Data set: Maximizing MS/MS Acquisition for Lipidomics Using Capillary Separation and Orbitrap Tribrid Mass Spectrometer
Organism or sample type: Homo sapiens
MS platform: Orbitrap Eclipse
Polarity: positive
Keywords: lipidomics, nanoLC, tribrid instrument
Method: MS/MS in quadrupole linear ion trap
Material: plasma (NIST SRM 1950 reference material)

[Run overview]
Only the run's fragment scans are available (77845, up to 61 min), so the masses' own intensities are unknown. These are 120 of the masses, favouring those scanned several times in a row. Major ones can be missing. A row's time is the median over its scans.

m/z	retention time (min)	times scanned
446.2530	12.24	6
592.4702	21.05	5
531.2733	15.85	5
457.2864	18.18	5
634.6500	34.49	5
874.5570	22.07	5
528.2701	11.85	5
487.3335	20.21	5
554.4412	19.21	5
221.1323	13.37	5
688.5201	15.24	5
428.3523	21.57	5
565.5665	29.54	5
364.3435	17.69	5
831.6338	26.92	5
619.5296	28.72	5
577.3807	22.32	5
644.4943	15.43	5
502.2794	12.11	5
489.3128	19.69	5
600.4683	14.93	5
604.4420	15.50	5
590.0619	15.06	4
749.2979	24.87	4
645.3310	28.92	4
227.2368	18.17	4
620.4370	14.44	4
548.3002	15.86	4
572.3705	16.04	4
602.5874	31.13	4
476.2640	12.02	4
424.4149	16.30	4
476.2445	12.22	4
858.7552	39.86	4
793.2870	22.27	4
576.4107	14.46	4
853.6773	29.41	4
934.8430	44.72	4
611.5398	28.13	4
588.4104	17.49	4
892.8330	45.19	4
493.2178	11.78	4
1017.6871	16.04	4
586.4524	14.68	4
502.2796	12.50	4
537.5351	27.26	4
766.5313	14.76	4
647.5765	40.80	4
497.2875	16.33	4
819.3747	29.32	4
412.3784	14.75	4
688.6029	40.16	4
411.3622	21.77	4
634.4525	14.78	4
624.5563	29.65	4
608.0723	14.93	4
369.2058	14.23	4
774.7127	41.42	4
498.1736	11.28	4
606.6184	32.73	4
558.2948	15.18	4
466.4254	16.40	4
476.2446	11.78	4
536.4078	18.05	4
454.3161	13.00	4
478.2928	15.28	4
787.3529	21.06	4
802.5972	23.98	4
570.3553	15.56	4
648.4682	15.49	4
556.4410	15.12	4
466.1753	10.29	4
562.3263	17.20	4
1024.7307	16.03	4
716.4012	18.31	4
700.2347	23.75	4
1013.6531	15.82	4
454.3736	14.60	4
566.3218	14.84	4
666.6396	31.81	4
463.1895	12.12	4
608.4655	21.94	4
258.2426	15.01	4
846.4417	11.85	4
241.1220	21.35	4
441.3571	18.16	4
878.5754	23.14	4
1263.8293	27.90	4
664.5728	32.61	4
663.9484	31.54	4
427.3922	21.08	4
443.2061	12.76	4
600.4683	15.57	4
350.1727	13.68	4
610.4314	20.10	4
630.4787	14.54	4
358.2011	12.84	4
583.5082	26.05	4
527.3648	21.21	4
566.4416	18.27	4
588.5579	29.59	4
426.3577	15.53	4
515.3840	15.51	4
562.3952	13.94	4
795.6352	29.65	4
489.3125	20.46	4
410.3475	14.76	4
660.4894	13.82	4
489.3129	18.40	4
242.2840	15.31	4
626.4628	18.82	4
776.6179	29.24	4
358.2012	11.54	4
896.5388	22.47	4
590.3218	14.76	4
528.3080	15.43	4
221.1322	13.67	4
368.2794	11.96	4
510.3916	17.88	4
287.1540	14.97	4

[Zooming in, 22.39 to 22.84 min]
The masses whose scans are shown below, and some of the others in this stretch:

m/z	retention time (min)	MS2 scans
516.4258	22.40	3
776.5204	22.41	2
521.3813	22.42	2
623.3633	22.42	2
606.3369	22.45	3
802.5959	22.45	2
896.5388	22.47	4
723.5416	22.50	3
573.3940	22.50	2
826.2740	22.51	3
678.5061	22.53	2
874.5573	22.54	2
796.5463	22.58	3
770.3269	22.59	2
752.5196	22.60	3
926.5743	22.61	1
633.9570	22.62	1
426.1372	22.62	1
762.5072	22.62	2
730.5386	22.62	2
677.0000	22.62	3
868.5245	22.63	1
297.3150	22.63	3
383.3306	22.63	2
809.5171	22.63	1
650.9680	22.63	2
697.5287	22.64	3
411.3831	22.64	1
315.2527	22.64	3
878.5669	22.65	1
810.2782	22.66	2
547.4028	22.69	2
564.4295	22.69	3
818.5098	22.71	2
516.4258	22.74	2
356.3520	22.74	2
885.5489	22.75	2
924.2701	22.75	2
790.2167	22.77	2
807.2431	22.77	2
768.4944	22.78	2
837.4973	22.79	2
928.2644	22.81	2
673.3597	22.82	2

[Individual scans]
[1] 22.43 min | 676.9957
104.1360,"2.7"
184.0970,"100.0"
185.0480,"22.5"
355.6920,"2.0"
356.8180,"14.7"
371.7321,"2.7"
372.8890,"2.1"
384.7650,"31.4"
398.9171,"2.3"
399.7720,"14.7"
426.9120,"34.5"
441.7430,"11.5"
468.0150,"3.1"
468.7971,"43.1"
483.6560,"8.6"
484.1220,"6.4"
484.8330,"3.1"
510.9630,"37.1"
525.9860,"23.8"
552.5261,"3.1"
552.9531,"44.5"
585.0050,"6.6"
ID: Reads as inorganic or metal-containing ion.

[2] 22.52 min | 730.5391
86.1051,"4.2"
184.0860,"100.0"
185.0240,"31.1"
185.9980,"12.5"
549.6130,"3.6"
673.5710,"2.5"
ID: Ion C40H77NO8P+, likely [M+H]+ of C40H76NO8P; structure open. Likely class: Glycerophospholipids. A better scan would help confirm this.
Peak assignments: m/z 185.0240 C7H8NO3P+•

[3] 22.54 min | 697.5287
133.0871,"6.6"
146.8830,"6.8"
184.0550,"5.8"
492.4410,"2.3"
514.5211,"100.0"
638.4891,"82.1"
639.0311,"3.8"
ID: Probably SM 32:1;O2, C37H75N2O6P, as [M+Na]+. A better scan would help confirm this.
Peak assignments: m/z 638.4891 C37H69NO5P+

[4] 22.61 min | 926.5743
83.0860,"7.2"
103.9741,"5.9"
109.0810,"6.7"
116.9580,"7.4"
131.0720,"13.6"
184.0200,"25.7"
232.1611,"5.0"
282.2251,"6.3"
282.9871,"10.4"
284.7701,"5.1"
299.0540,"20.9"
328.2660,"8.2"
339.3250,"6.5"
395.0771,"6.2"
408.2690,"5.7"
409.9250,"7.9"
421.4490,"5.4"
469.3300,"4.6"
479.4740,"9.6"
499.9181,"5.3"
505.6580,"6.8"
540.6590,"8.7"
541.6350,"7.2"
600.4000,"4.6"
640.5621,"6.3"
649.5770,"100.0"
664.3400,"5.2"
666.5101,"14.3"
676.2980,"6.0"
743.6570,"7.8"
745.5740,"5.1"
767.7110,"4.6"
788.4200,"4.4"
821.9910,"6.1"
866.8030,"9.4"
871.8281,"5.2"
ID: Ion formula probably C49H85NO13P+. A better scan would help confirm this.
Peak assignments: m/z 666.5101 C43H71O3P+• | m/z 600.4000 C32H59NO7P+ | m/z 469.3300 C30H45O4+ | m/z 339.3250 C22H43O2+ | m/z 299.0540 C16H11O6+ | m/z 83.0860 C6H11+

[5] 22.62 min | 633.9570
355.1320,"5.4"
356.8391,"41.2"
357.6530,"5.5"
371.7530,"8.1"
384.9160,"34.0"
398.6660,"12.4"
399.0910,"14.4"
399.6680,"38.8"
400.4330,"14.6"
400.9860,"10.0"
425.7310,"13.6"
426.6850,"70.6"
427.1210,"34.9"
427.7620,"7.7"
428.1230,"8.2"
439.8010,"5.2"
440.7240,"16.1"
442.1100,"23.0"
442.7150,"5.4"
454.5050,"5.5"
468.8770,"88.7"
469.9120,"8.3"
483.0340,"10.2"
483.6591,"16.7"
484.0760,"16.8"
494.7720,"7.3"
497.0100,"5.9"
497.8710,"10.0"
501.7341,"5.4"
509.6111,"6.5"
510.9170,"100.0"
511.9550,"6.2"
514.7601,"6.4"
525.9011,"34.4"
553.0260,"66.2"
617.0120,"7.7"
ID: Reads as inorganic or metal-containing ion.

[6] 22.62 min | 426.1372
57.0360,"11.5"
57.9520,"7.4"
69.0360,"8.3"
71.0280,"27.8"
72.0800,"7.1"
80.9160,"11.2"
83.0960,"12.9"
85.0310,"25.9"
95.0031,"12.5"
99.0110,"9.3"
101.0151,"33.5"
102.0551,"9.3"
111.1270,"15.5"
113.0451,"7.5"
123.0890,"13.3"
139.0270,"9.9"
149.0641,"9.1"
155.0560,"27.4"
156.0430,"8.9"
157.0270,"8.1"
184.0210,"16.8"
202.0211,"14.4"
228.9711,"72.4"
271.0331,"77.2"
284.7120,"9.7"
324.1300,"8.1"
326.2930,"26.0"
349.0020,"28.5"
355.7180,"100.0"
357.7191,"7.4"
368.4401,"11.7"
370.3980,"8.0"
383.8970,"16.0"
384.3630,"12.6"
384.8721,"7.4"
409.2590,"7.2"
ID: No formula scored well. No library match.

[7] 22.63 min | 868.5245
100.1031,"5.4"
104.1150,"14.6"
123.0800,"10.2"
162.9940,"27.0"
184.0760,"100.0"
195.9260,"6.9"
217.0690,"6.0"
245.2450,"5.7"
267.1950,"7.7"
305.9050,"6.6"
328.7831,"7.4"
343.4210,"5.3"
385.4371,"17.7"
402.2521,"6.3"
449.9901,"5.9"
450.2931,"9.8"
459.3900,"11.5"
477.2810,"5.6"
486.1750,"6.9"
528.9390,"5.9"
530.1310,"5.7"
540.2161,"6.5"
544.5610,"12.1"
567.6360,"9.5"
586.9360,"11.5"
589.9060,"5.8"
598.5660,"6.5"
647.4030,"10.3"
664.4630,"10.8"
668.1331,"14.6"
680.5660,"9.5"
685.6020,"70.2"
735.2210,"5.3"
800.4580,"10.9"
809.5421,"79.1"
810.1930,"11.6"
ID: Precursor loses C5H8 to 800.4580. No formula scored well. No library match.

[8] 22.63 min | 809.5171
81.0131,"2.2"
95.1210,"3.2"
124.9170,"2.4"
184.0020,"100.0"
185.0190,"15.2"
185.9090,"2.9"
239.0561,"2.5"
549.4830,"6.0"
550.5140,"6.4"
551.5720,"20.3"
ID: Ion formula probably C41H78O13P+. This ion alone may not settle the call.

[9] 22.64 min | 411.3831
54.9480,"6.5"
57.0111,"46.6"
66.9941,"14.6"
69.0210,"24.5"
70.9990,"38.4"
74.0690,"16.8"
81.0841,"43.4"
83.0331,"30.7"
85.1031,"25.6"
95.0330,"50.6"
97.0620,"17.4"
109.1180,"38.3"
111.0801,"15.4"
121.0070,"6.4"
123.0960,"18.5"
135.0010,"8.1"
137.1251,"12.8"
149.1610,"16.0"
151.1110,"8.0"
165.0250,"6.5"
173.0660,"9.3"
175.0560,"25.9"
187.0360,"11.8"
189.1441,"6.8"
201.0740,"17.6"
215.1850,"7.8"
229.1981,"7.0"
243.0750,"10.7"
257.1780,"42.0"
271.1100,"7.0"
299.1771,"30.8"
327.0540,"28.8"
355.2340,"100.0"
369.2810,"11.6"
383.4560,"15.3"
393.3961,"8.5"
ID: No formula scored well. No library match.

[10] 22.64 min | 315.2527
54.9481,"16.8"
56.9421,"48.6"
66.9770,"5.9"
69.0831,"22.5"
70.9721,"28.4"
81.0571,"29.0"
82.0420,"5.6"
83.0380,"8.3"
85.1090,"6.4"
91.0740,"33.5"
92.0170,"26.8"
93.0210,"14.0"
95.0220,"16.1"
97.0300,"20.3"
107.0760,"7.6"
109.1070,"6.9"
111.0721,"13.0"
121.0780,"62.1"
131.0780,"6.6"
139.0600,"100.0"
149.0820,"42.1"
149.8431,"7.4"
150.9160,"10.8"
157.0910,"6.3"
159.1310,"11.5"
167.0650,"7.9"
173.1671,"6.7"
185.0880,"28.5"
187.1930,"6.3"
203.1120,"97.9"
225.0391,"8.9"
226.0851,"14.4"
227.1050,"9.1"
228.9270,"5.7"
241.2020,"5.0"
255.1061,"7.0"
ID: Ion formula C18H35O4+; adduct and structure open. A better scan would help confirm this. Some main peaks are unassigned, so the spectrum may be mixed.

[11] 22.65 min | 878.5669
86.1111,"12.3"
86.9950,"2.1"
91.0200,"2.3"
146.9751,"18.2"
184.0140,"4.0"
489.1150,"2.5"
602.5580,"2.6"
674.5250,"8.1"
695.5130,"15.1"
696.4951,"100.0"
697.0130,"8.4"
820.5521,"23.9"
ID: Ion C50H82NNaO8P+, likely [M+Na]+ of C50H82NO8P; structure open. Likely class: Glycerophospholipids. A better scan would help confirm this.

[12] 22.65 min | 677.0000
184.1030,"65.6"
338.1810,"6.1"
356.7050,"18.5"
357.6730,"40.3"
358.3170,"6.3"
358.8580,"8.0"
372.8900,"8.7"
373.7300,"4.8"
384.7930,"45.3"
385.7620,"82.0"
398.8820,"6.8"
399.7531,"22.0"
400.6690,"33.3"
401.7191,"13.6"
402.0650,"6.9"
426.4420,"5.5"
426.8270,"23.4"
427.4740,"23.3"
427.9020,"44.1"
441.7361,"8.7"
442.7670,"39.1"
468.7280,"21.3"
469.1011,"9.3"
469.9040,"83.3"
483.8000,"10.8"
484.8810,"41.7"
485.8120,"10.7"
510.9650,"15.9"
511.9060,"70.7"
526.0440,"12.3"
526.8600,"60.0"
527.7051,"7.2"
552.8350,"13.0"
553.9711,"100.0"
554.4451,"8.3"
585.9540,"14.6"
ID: Reads as inorganic or metal-containing ion.

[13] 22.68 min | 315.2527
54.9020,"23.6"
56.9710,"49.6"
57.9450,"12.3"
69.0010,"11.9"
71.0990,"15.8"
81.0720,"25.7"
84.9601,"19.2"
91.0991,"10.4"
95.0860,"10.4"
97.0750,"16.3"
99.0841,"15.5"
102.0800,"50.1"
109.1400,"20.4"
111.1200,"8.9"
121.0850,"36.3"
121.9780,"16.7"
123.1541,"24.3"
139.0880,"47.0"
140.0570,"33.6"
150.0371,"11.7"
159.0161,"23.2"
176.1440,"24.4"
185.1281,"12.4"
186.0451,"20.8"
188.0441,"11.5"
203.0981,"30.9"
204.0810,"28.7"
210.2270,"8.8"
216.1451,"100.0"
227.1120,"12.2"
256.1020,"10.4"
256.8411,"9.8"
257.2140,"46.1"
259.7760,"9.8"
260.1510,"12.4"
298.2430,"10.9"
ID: Ion formula C18H35O4+; adduct and structure open. A better scan would help confirm this. Some main peaks are unassigned, so the spectrum may be mixed.

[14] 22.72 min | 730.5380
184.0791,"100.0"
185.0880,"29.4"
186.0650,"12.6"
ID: Ion formula probably C40H77NO8P+. A better scan would help confirm this. Some main peaks are unassigned, so the spectrum may be mixed.

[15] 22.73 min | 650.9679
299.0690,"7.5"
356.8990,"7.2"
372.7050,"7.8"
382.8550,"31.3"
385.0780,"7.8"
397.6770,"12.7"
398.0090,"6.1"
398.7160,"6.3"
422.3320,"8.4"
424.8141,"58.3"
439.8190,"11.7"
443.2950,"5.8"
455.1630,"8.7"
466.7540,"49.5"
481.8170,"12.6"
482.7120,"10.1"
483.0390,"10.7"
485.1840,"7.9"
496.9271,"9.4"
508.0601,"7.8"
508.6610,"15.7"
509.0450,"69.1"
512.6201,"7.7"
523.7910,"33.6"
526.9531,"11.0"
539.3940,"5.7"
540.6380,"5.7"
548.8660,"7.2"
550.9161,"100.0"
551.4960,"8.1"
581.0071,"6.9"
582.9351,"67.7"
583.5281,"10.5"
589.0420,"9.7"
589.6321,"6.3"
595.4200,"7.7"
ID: Reads as inorganic or metal-containing ion.

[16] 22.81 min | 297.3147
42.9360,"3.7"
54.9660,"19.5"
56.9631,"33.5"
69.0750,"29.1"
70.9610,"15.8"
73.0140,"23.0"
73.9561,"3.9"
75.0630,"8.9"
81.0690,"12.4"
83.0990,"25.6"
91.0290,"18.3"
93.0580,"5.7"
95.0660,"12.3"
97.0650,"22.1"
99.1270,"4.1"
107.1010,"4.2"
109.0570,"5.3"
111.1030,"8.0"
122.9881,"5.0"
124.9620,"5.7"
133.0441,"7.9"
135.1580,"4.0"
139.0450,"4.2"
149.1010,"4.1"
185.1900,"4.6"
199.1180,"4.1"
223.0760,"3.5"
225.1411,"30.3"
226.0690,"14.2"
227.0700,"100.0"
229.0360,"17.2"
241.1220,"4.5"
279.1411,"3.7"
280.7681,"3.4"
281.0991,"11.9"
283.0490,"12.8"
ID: No formula scored well. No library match.

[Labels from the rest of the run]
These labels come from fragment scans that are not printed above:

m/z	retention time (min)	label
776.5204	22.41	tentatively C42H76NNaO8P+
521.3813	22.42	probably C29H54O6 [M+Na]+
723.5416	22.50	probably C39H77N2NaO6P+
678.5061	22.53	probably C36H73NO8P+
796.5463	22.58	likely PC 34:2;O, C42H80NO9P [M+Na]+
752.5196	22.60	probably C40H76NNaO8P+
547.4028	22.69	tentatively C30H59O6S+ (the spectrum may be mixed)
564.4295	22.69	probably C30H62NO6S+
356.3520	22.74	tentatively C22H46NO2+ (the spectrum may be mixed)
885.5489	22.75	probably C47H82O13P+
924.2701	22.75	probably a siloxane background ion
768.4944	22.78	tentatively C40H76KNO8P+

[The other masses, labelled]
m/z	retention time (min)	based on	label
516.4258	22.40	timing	probably [M+NH4]+ of the molecule that gives 521.3813 (C29H54O6)
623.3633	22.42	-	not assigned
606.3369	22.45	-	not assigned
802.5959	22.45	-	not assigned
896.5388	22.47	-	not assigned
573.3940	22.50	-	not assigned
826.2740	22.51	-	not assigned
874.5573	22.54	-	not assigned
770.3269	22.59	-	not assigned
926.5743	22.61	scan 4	tentatively C49H85NO13P+
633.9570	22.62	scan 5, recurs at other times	probably an inorganic or metal-containing ion (perhaps background, or a peak's tail)
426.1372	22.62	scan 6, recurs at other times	not assigned (perhaps background, or a peak's tail)
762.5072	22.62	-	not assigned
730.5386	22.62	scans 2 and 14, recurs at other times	probably C40H76NO8P [M+H]+ (perhaps background, or a peak's tail)
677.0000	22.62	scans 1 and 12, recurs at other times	probably an inorganic or metal-containing ion (perhaps background, or a peak's tail)
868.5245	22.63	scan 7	not assigned
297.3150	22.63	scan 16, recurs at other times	not assigned (perhaps background, or a peak's tail)
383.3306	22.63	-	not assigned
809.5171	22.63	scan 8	tentatively C41H78O13P+
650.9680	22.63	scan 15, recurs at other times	probably an inorganic or metal-containing ion (perhaps background, or a peak's tail)
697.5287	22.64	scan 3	likely SM 32:1;O2, C37H75N2O6P [M+Na]+
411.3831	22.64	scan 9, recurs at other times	not assigned (perhaps background, or a peak's tail)
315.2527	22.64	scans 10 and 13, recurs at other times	probably C18H35O4+ (the spectrum may be mixed) (perhaps background, or a peak's tail)
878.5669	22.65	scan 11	probably C50H82NO8P [M+Na]+
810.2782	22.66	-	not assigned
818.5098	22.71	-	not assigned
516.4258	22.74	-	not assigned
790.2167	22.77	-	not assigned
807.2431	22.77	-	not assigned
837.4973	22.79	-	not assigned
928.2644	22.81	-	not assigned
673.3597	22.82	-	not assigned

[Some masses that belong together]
- At 22.42 min, 2 masses probably come from one molecule, C29H54O6: 521.3813 [M+Na]+ and 516.4258 [M+NH4]+.